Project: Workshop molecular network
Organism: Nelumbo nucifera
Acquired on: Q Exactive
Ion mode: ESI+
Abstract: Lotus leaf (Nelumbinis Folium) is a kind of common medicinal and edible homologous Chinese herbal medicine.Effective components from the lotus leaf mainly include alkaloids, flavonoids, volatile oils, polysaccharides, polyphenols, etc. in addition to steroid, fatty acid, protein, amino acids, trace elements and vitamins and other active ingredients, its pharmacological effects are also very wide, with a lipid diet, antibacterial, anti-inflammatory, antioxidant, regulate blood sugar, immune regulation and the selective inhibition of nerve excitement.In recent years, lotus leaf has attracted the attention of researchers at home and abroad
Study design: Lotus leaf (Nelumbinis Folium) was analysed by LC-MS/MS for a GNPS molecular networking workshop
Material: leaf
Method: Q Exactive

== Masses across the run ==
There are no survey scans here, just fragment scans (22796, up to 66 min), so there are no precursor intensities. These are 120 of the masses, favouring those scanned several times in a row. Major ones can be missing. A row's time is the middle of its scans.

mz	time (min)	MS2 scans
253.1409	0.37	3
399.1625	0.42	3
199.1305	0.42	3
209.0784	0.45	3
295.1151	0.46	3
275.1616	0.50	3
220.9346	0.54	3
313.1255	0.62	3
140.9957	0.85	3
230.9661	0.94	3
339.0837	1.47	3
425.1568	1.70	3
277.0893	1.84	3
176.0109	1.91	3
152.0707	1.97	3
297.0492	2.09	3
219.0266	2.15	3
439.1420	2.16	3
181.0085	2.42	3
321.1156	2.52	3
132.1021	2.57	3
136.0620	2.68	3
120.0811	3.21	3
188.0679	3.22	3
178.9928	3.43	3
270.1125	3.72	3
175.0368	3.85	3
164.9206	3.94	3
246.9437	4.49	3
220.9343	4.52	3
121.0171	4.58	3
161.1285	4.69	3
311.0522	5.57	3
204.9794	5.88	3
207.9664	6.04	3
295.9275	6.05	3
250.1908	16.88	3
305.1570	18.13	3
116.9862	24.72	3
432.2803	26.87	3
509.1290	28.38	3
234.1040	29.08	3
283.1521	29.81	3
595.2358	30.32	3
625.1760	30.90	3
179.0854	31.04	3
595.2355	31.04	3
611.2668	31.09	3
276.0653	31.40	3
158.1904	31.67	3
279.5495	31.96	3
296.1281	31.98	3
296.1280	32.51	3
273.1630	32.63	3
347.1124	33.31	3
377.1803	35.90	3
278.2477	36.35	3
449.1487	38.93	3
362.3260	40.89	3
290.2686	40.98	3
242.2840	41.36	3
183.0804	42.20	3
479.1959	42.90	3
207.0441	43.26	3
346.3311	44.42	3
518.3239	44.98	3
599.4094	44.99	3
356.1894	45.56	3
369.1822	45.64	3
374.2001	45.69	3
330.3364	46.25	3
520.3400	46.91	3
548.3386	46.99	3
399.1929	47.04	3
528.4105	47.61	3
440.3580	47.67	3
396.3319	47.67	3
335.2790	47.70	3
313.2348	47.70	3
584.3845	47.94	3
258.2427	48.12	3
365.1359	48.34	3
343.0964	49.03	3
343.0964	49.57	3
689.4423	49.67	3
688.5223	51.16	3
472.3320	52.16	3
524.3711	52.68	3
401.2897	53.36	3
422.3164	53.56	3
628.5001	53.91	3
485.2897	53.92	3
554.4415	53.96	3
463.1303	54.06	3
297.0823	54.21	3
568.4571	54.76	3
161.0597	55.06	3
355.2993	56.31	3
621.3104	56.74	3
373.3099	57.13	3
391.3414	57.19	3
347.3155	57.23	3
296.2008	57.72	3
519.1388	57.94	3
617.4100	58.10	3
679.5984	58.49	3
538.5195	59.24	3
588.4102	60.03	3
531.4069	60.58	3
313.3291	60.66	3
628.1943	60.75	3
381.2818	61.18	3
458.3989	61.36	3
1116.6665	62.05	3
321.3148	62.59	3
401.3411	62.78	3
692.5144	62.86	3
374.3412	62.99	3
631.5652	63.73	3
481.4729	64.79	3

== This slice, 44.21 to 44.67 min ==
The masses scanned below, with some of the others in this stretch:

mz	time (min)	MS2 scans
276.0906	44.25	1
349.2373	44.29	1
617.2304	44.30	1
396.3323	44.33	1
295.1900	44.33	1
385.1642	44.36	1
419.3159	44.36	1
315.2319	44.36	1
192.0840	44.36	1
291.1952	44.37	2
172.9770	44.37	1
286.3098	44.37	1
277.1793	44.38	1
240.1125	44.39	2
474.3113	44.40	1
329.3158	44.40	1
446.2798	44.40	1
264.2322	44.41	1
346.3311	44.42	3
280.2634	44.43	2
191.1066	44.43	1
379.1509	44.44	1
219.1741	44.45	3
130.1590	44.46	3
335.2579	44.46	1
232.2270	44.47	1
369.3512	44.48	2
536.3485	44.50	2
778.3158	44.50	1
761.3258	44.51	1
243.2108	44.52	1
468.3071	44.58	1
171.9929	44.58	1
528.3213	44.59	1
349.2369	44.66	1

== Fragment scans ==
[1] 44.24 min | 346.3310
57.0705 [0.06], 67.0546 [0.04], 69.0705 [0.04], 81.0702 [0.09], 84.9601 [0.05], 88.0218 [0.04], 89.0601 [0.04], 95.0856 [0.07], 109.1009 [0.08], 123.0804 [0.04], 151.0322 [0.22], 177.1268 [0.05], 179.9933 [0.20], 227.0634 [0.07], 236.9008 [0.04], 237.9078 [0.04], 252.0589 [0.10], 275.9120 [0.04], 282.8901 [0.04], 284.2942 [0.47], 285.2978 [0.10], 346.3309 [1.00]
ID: Ion formula C20H44NO3+; adduct and structure open. This scan alone may not settle the call.

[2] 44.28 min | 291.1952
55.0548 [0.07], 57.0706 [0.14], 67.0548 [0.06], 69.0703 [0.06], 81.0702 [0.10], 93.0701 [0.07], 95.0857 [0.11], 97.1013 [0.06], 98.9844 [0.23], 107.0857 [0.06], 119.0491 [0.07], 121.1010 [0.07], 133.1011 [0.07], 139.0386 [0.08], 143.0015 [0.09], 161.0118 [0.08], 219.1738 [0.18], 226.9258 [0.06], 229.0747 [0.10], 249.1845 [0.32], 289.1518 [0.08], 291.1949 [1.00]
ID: Ion formula C18H27O3+; adduct and structure open.
Peak formulas, by exact mass:
  55.0548 C4H7+
  57.0706 C4H9+
  67.0548 C5H7+
  69.0703 C5H9+
  81.0702 C6H9+
  93.0701 C7H9+
  95.0857 C7H11+
  97.1013 C7H13+
  107.0857 C8H11+
  119.0491 C8H7O+
  121.1010 C9H13+
  133.1011 C10H13+
  139.0386 C7H7O3+
  219.1738 C15H23O+ (loss of C3H4O2)
  249.1845 C16H25O2+ (loss of C2H2O)
  291.1949 precursor

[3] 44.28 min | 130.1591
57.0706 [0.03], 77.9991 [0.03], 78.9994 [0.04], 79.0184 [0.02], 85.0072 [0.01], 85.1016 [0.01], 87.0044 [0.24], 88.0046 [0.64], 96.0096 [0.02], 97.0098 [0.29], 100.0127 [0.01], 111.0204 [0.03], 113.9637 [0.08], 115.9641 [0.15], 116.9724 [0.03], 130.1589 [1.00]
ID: Ion formula C8H20N+; adduct and structure open. May be an in-source fragment. Some main peaks are unassigned, so the spectrum may be mixed.

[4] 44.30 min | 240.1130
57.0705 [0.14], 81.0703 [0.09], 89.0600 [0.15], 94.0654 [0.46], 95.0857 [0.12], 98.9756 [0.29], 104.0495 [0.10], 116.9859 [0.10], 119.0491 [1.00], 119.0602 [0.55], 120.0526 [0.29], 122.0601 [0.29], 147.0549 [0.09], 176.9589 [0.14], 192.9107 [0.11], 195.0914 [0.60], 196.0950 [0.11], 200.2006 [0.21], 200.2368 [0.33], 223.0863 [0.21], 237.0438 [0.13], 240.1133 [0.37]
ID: C14H14N3O+; most likely C14H13N3O as [M+H]+. No structure assigned.
Peak formulas, by exact mass:
  57.0705 C4H9+
  81.0703 C6H9+
  94.0654 C6H8N+
  104.0495 C7H6N+
  119.0491 C8H7O+
  119.0602 C7H7N2+
  122.0601 C7H8NO+
  147.0549 C8H7N2O+ (loss of C6H7N)
  195.0914 C13H11N2+ (loss of CH3NO)
  223.0863 C14H11N2O+ (loss of NH3)
  240.1133 precursor

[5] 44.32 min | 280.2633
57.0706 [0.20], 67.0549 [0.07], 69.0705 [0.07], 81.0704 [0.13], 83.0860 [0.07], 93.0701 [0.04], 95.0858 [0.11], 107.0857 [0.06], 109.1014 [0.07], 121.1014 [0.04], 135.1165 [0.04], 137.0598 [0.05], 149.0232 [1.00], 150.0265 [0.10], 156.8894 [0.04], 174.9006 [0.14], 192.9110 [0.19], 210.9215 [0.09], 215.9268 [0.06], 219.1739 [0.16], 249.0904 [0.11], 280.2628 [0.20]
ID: C18H34NO+; most likely C18H30O as [M+NH4]+. No structure assigned. Some main peaks are unassigned, so the spectrum may be mixed.

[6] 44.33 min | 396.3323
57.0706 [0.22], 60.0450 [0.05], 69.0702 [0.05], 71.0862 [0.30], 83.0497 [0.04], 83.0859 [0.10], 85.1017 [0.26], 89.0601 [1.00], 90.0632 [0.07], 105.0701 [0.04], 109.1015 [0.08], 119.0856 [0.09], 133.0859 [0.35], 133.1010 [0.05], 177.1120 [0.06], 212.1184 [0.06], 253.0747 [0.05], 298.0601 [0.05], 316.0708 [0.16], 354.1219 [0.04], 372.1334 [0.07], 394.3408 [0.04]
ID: [M+NH4]+ of C20H42O6; a weak lead is 2-[2-[2-[2-(2-decoxyethoxy)ethoxy]ethoxy]ethoxy]ethanol, CCCCCCCCCCOCCOCCOCCOCCOCCO or something close to it. Class: Organooxygen compounds.
Peak formulas, by exact mass:
  57.0706 C4H9+
  69.0702 C5H9+
  71.0862 C5H11+
  83.0859 C6H11+
  85.1017 C6H13+
  89.0601 C4H9O2+
  105.0701 C8H9+
  109.1015 C8H13+
  119.0856 C9H11+
  133.0859 C6H13O3+
  133.1010 C10H13+
  177.1120 C8H17O4+
Ranked candidates for C20H42O6 [M+NH4]+:
  2-[2-[2-[2-(2-decoxyethoxy)ethoxy]ethoxy]ethoxy]ethanol, CCCCCCCCCCOCCOCCOCCOCCOCCO, p=16%
  none of these, p=84%

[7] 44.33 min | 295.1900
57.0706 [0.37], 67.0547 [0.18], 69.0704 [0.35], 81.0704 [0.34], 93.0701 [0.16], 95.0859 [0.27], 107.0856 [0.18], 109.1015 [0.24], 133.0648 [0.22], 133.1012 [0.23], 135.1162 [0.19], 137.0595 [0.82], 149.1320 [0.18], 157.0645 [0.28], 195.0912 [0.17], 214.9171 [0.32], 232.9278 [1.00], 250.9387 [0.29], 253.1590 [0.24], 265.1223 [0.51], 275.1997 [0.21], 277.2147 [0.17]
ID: C17H27O4+; most likely C17H26O4 as [M+H]+. No structure assigned.
Peak formulas, by exact mass:
  57.0706 C4H9+
  67.0547 C5H7+
  69.0704 C5H9+
  81.0704 C6H9+
  93.0701 C7H9+
  95.0859 C7H11+
  107.0856 C8H11+
  109.1015 C8H13+
  133.0648 C9H9O+
  133.1012 C10H13+
  135.1162 C10H15+
  137.0595 C8H9O2+
  149.1320 C11H17+
  157.0645 C11H9O+
Ranked candidates for C17H26O4 [M+H]+:
  6-Gingerol, CCCCCC(O)CC(=O)CCc1ccc(O)c(OC)c1, p=7%
  Nordihydrocapsiate, COc1cc(COC(=O)CCCCCC(C)C)ccc1O, p=5%
  none of these, p=88%

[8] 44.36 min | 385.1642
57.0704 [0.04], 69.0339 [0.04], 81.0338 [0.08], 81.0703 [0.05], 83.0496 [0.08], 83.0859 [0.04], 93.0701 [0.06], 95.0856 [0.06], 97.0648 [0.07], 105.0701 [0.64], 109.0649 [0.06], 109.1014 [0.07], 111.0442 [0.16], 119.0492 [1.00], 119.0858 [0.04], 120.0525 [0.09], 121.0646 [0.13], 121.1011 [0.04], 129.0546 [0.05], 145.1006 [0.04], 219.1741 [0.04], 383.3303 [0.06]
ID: Candidate ion formulas, none certain: C22H25O6+, score 0.86. If C22H25O6+: assigned product ions: 129.0546 C6H9O3+, 121.0646 C8H9O+, 119.0492 C8H7O+, 111.0442 C6H7O2+, 109.1014 C8H13+, 109.0649 C7H9O+, 105.0701 C8H9+, 97.0648 C6H9O+, 95.0856 C7H11+, 93.0701 C7H9+, 83.0496 C5H7O+, 81.0703 C6H9+, 81.0338 C5H5O+, 69.0339 C4H5O+, 57.0704 C4H9+.

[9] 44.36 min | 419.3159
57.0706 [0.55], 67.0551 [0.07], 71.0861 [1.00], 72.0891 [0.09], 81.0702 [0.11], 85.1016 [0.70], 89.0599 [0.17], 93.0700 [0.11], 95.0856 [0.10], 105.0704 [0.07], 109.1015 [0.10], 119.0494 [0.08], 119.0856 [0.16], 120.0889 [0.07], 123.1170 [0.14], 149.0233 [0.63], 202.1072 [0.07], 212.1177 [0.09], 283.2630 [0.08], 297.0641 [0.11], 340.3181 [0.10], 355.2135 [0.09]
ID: [M+H]+ of C26H42O4; a weak lead is Diisononyl phthalate, CC(C)CCCCCCOC(=O)c1ccccc1C(=O)OCCCCCCC(C)C or something close to it. Class: Benzene and substituted derivatives.
Peak formulas, by exact mass:
  57.0706 C4H9+
  67.0551 C5H7+
  71.0861 C5H11+
  81.0702 C6H9+
  85.1016 C6H13+
  93.0700 C7H9+
  95.0856 C7H11+
  105.0704 C8H9+
  109.1015 C8H13+
  119.0494 C8H7O+
  119.0856 C9H11+
  123.1170 C9H15+
  149.0233 C8H5O3+
  283.2630 C18H35O2+

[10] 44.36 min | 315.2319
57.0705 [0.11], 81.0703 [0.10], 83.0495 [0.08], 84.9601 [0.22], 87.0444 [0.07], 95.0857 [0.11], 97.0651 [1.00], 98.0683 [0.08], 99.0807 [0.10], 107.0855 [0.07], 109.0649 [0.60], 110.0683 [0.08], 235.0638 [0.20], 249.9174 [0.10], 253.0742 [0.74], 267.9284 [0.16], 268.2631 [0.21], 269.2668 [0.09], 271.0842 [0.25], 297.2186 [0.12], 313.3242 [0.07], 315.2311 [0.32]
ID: Ion formula C21H31O2+; adduct and structure open.

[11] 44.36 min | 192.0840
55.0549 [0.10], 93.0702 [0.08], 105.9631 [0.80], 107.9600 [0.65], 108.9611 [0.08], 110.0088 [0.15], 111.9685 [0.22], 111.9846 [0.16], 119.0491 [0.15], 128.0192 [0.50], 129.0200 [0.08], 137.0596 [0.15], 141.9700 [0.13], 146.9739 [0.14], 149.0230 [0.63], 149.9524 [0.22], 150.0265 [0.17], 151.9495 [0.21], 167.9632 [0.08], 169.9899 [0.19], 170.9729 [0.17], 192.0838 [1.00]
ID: Small ions: 93.0702 C7H9+.

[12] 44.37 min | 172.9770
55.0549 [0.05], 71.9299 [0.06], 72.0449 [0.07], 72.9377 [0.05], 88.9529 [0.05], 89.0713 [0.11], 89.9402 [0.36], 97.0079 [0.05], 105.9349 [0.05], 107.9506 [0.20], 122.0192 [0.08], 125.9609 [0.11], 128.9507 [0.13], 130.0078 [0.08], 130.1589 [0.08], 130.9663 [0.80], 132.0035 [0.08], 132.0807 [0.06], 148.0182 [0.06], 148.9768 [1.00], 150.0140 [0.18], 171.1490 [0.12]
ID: Likely inorganic or metal-containing ion.

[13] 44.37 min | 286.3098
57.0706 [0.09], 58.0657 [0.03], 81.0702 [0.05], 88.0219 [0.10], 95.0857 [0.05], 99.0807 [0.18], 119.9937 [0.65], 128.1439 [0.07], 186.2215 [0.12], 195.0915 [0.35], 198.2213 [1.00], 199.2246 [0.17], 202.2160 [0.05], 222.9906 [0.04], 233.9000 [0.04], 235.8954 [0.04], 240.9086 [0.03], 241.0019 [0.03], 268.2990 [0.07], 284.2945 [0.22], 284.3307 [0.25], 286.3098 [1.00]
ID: Small ions: 128.1439 C8H18N+, 81.0702 C6H9+.

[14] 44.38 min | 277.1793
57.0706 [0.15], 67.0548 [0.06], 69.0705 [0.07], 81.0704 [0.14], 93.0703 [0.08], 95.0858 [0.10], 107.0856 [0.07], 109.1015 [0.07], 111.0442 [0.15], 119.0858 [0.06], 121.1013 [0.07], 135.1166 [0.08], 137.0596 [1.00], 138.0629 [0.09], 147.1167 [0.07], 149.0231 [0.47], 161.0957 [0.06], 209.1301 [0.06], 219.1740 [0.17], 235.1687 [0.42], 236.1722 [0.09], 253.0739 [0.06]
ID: C17H25O3+; most likely C17H24O3 as [M+H]+. No structure assigned.
Peak formulas, by exact mass:
  57.0706 C4H9+
  67.0548 C5H7+
  69.0705 C5H9+
  81.0704 C6H9+
  93.0703 C7H9+
  95.0858 C7H11+
  107.0856 C8H11+
  109.1015 C8H13+
  111.0442 C6H7O2+
  119.0858 C9H11+
  121.1013 C9H13+
  135.1166 C10H15+
  137.0596 C8H9O2+
  147.1167 C11H15+
  149.0231 C8H5O3+
  161.0957 C11H13O+
  219.1740 C15H23O+ (loss of C2H2O2)
  235.1687 C15H23O2+ (loss of C2H2O)

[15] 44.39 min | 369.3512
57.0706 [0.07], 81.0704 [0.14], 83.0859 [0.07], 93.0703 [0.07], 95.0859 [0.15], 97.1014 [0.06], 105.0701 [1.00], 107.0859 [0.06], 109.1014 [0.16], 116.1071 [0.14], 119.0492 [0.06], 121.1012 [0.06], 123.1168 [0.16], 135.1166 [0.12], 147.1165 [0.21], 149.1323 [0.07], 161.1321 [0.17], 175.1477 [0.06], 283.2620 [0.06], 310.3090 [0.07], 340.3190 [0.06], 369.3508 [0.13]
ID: Ion formula C27H45+; adduct and structure open. Class: Steroids and steroid derivatives.
Peak formulas, by exact mass:
  57.0706 C4H9+
  81.0704 C6H9+
  83.0859 C6H11+
  93.0703 C7H9+
  95.0859 C7H11+
  97.1014 C7H13+
  105.0701 C8H9+
  107.0859 C8H11+
  109.1014 C8H13+
  121.1012 C9H13+
  123.1168 C9H15+
  135.1166 C10H15+
  147.1165 C11H15+
  149.1323 C11H17+
  161.1321 C12H17+
  175.1477 C13H19+
  369.3508 precursor

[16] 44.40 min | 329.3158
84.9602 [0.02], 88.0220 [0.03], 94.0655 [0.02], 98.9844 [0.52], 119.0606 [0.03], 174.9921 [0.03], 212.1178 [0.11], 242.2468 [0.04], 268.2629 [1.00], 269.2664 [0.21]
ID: [M+H]+ of C19H40N2O2; a weak lead is N,N-dimethyl-3-(tetradecanoylamino)propan-1-amine oxide, CCCCCCCCCCCCCC(=O)NCCC[N+](C)(C)[O-] or something close to it. Class: Fatty Acyls.
Peak formulas, by exact mass:
  268.2629 C17H34NO+ (loss of C2H7NO)

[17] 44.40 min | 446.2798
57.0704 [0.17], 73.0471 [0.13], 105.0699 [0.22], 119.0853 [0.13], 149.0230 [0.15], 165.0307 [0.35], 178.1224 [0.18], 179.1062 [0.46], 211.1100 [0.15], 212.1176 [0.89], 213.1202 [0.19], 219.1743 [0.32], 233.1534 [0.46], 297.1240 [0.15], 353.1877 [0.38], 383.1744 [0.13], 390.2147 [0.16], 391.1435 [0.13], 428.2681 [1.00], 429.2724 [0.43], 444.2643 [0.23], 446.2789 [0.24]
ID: Small ions: 149.0230 C8H5O3+, 119.0853 C9H11+, 105.0699 C8H9+, 57.0704 C4H9+. Possible markers: 149.0230 (phthalate).

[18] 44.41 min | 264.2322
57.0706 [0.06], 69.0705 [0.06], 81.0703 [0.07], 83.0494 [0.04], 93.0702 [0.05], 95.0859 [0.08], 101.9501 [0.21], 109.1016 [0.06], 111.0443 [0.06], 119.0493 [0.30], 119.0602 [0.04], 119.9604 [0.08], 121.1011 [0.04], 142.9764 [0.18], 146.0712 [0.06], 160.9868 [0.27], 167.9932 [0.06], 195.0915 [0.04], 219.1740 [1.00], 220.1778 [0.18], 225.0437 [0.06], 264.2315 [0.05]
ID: Ion formula C17H30NO+; adduct and structure open. Class: Benzene and substituted derivatives.
Peak formulas, by exact mass:
  57.0706 C4H9+
  69.0705 C5H9+
  81.0703 C6H9+
  83.0494 C5H7O+
  93.0702 C7H9+
  95.0859 C7H11+
  109.1016 C8H13+
  119.0493 C8H7O+
  121.1011 C9H13+
  219.1740 C15H23O+ (loss of C2H7N)
  264.2315 precursor

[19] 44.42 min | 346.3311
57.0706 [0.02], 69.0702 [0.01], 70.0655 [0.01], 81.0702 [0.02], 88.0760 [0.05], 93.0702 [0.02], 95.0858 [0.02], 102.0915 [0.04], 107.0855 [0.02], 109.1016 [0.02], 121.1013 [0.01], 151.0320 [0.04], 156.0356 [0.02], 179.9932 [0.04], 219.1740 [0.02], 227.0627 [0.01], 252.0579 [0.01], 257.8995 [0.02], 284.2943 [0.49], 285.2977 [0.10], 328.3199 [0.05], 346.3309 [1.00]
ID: Ion formula C20H44NO3+; adduct and structure open.
Peak formulas, by exact mass:
  57.0706 C4H9+
  81.0702 C6H9+
  88.0760 C4H10NO+
  95.0858 C7H11+
  102.0915 C5H12NO+
  284.2943 C18H38NO+ (loss of C2H6O2)
  346.3309 precursor
Ranked candidates for C20H43NO3 [M+H]+:
  2-[2-(2-hydroxyethoxy)ethyl-tetradecylamino]ethanol, CCCCCCCCCCCCCCN(CCO)CCOCCO, p=53%
  none of these, p=47%

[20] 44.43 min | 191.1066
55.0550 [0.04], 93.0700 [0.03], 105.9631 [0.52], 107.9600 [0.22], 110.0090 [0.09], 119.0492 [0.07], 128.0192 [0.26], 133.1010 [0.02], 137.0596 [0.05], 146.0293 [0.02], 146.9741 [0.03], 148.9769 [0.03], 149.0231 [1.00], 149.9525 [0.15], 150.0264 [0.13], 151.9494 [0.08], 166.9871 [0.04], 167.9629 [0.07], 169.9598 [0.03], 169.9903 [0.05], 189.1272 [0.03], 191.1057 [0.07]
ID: Ion formula probably C12H15O2+. The call may need more than this one scan. Some main peaks are unassigned, so the spectrum may be mixed.

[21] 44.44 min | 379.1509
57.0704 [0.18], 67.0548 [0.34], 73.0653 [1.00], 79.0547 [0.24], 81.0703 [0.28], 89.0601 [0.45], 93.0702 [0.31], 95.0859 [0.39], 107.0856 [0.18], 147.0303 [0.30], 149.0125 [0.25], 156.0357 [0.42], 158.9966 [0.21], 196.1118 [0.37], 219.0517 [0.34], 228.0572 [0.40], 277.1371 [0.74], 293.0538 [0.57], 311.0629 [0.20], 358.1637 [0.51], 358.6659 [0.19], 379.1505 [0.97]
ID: Small ions: 107.0856 C8H11+, 95.0859 C7H11+, 93.0702 C7H9+, 89.0601 C4H9O2+, 81.0703 C6H9+, 79.0547 C6H7+, 73.0653 C4H9O+, 57.0704 C4H9+. Possible markers: 89.0601 (polyethylene glycol unit).

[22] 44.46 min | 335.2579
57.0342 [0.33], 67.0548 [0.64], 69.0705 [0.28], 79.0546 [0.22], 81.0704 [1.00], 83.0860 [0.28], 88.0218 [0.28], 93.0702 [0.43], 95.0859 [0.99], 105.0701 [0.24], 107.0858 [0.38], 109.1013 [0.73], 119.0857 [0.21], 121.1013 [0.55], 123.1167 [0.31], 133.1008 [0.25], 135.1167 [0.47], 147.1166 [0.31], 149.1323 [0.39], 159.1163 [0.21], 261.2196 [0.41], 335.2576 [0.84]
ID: A weak lead: MG 18:3, C21H36O4, [M+H-H2O]+.
Peak formulas, by exact mass:
  57.0342 C3H5O+
  67.0548 C5H7+
  69.0705 C5H9+
  79.0546 C6H7+
  81.0704 C6H9+
  83.0860 C6H11+
  93.0702 C7H9+
  95.0859 C7H11+
  105.0701 C8H9+
  107.0858 C8H11+
  109.1013 C8H13+
  119.0857 C9H11+
  121.1013 C9H13+
  123.1167 C9H15+
  133.1008 C10H13+
  135.1167 C10H15+
  147.1166 C11H15+
  149.1323 C11H17+
  159.1163 C12H15+
  335.2576 precursor

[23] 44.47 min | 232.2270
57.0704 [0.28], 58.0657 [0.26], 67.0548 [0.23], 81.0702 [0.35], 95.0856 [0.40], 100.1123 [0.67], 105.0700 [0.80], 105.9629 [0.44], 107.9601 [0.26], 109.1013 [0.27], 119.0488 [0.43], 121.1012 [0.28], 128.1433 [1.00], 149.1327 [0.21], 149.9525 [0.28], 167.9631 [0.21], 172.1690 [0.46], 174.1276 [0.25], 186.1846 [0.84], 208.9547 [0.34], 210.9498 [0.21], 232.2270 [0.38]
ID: Ion formula probably C13H30NO2+.
Peak formulas, by exact mass:
  57.0704 C4H9+
  58.0657 C3H8N+
  67.0548 C5H7+
  81.0702 C6H9+
  95.0856 C7H11+
  100.1123 C6H14N+
  109.1013 C8H13+
  121.1012 C9H13+
  128.1433 C8H18N+
  172.1690 C10H22NO+ (loss of C3H8O)
  186.1846 C11H24NO+ (loss of C2H6O)
  232.2270 precursor

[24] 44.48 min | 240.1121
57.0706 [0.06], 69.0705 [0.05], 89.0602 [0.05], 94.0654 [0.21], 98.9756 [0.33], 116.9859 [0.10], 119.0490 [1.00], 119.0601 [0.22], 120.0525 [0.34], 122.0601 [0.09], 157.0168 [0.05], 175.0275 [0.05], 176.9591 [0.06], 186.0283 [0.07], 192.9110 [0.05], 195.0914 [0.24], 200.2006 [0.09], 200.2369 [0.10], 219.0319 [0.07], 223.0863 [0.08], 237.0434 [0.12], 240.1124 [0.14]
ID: Ion formula probably C14H14N3O+. This scan alone may not settle the call.
Peak formulas, by exact mass:
  57.0706 C4H9+
  69.0705 C5H9+
  94.0654 C6H8N+
  119.0490 C8H7O+
  119.0601 C7H7N2+
  122.0601 C7H8NO+
  195.0914 C13H11N2+ (loss of CH3NO)
  223.0863 C14H11N2O+ (loss of NH3)
  240.1124 precursor

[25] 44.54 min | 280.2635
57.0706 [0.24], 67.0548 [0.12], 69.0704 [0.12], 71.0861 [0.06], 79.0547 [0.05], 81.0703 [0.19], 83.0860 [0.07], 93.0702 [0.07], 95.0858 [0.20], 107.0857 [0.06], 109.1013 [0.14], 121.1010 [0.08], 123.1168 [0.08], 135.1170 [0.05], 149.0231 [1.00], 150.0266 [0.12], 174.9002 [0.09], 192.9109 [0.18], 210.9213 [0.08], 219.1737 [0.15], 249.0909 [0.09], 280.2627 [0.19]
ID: Ion formula C18H34NO+; adduct and structure open. Some main peaks are unassigned, so the spectrum may be mixed.

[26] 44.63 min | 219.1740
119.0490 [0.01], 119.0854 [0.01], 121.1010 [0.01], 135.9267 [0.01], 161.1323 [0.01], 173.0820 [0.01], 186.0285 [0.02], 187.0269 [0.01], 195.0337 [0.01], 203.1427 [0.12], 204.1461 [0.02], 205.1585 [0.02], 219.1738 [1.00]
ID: Ion formula C15H23O+; adduct and structure open. May be an in-source fragment.
Peak formulas, by exact mass:
  119.0490 C8H7O+
  119.0854 C9H11+
  121.1010 C9H13+ (loss of C6H10O)
  161.1323 C12H17+ (loss of C3H6O)
  203.1427 C14H19O+ (loss of CH4)
  205.1585 C14H21O+ (loss of CH2)
  219.1738 precursor

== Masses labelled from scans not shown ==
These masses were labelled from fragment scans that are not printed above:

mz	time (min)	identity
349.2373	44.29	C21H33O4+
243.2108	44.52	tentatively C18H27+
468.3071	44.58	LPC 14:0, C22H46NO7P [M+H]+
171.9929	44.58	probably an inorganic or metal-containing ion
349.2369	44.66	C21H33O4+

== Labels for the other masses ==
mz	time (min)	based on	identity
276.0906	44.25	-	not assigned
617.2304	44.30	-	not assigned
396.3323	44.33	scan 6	tentatively 2-[2-[2-[2-(2-decoxyethoxy)ethoxy]ethoxy]ethoxy]ethanol or an isomer, C20H42O6 [M+NH4]+, usually a lab contaminant
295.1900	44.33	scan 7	probably C17H26O4 [M+H]+
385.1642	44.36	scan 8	not assigned
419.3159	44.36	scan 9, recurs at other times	tentatively Diisononyl phthalate or an isomer, C26H42O4 [M+H]+, usually a lab contaminant (perhaps background, or a peak's tail)
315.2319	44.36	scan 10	probably C21H31O2+
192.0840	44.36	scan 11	not assigned
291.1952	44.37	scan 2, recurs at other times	C18H27O3+ (perhaps background, or a peak's tail)
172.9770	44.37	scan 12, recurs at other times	probably an inorganic or metal-containing ion (perhaps background, or a peak's tail)
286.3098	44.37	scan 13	not assigned
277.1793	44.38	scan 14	probably C17H24O3 [M+H]+
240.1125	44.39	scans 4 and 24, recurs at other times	probably C14H13N3O [M+H]+ (perhaps background, or a peak's tail)
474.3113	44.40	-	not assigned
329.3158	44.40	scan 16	tentatively N,N-dimethyl-3-(tetradecanoylamino)propan-1-amine oxide or an isomer, C19H40N2O2 [M+H]+, usually a lab contaminant
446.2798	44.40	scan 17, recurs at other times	not assigned (perhaps background, or a peak's tail)
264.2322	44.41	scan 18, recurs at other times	C17H30NO+ (perhaps background, or a peak's tail)
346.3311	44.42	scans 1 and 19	probably C20H44NO3+
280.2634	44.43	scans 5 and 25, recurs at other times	probably C18H30O [M+NH4]+ (the spectrum may be mixed) (perhaps background, or a peak's tail)
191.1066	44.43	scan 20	tentatively C12H15O2+ (the spectrum may be mixed)
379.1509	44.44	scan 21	not assigned
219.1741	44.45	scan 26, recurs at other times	C15H23O+ (perhaps background, or a peak's tail)
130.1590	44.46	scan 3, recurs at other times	probably C8H20N+ (the spectrum may be mixed) (perhaps background, or a peak's tail)
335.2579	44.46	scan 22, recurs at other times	tentatively MG 18:3, C21H36O4 [M+H-H2O]+ (perhaps background, or a peak's tail)
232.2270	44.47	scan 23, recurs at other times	tentatively C13H30NO2+ (perhaps background, or a peak's tail)
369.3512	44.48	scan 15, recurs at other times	C27H45+ (perhaps background, or a peak's tail)
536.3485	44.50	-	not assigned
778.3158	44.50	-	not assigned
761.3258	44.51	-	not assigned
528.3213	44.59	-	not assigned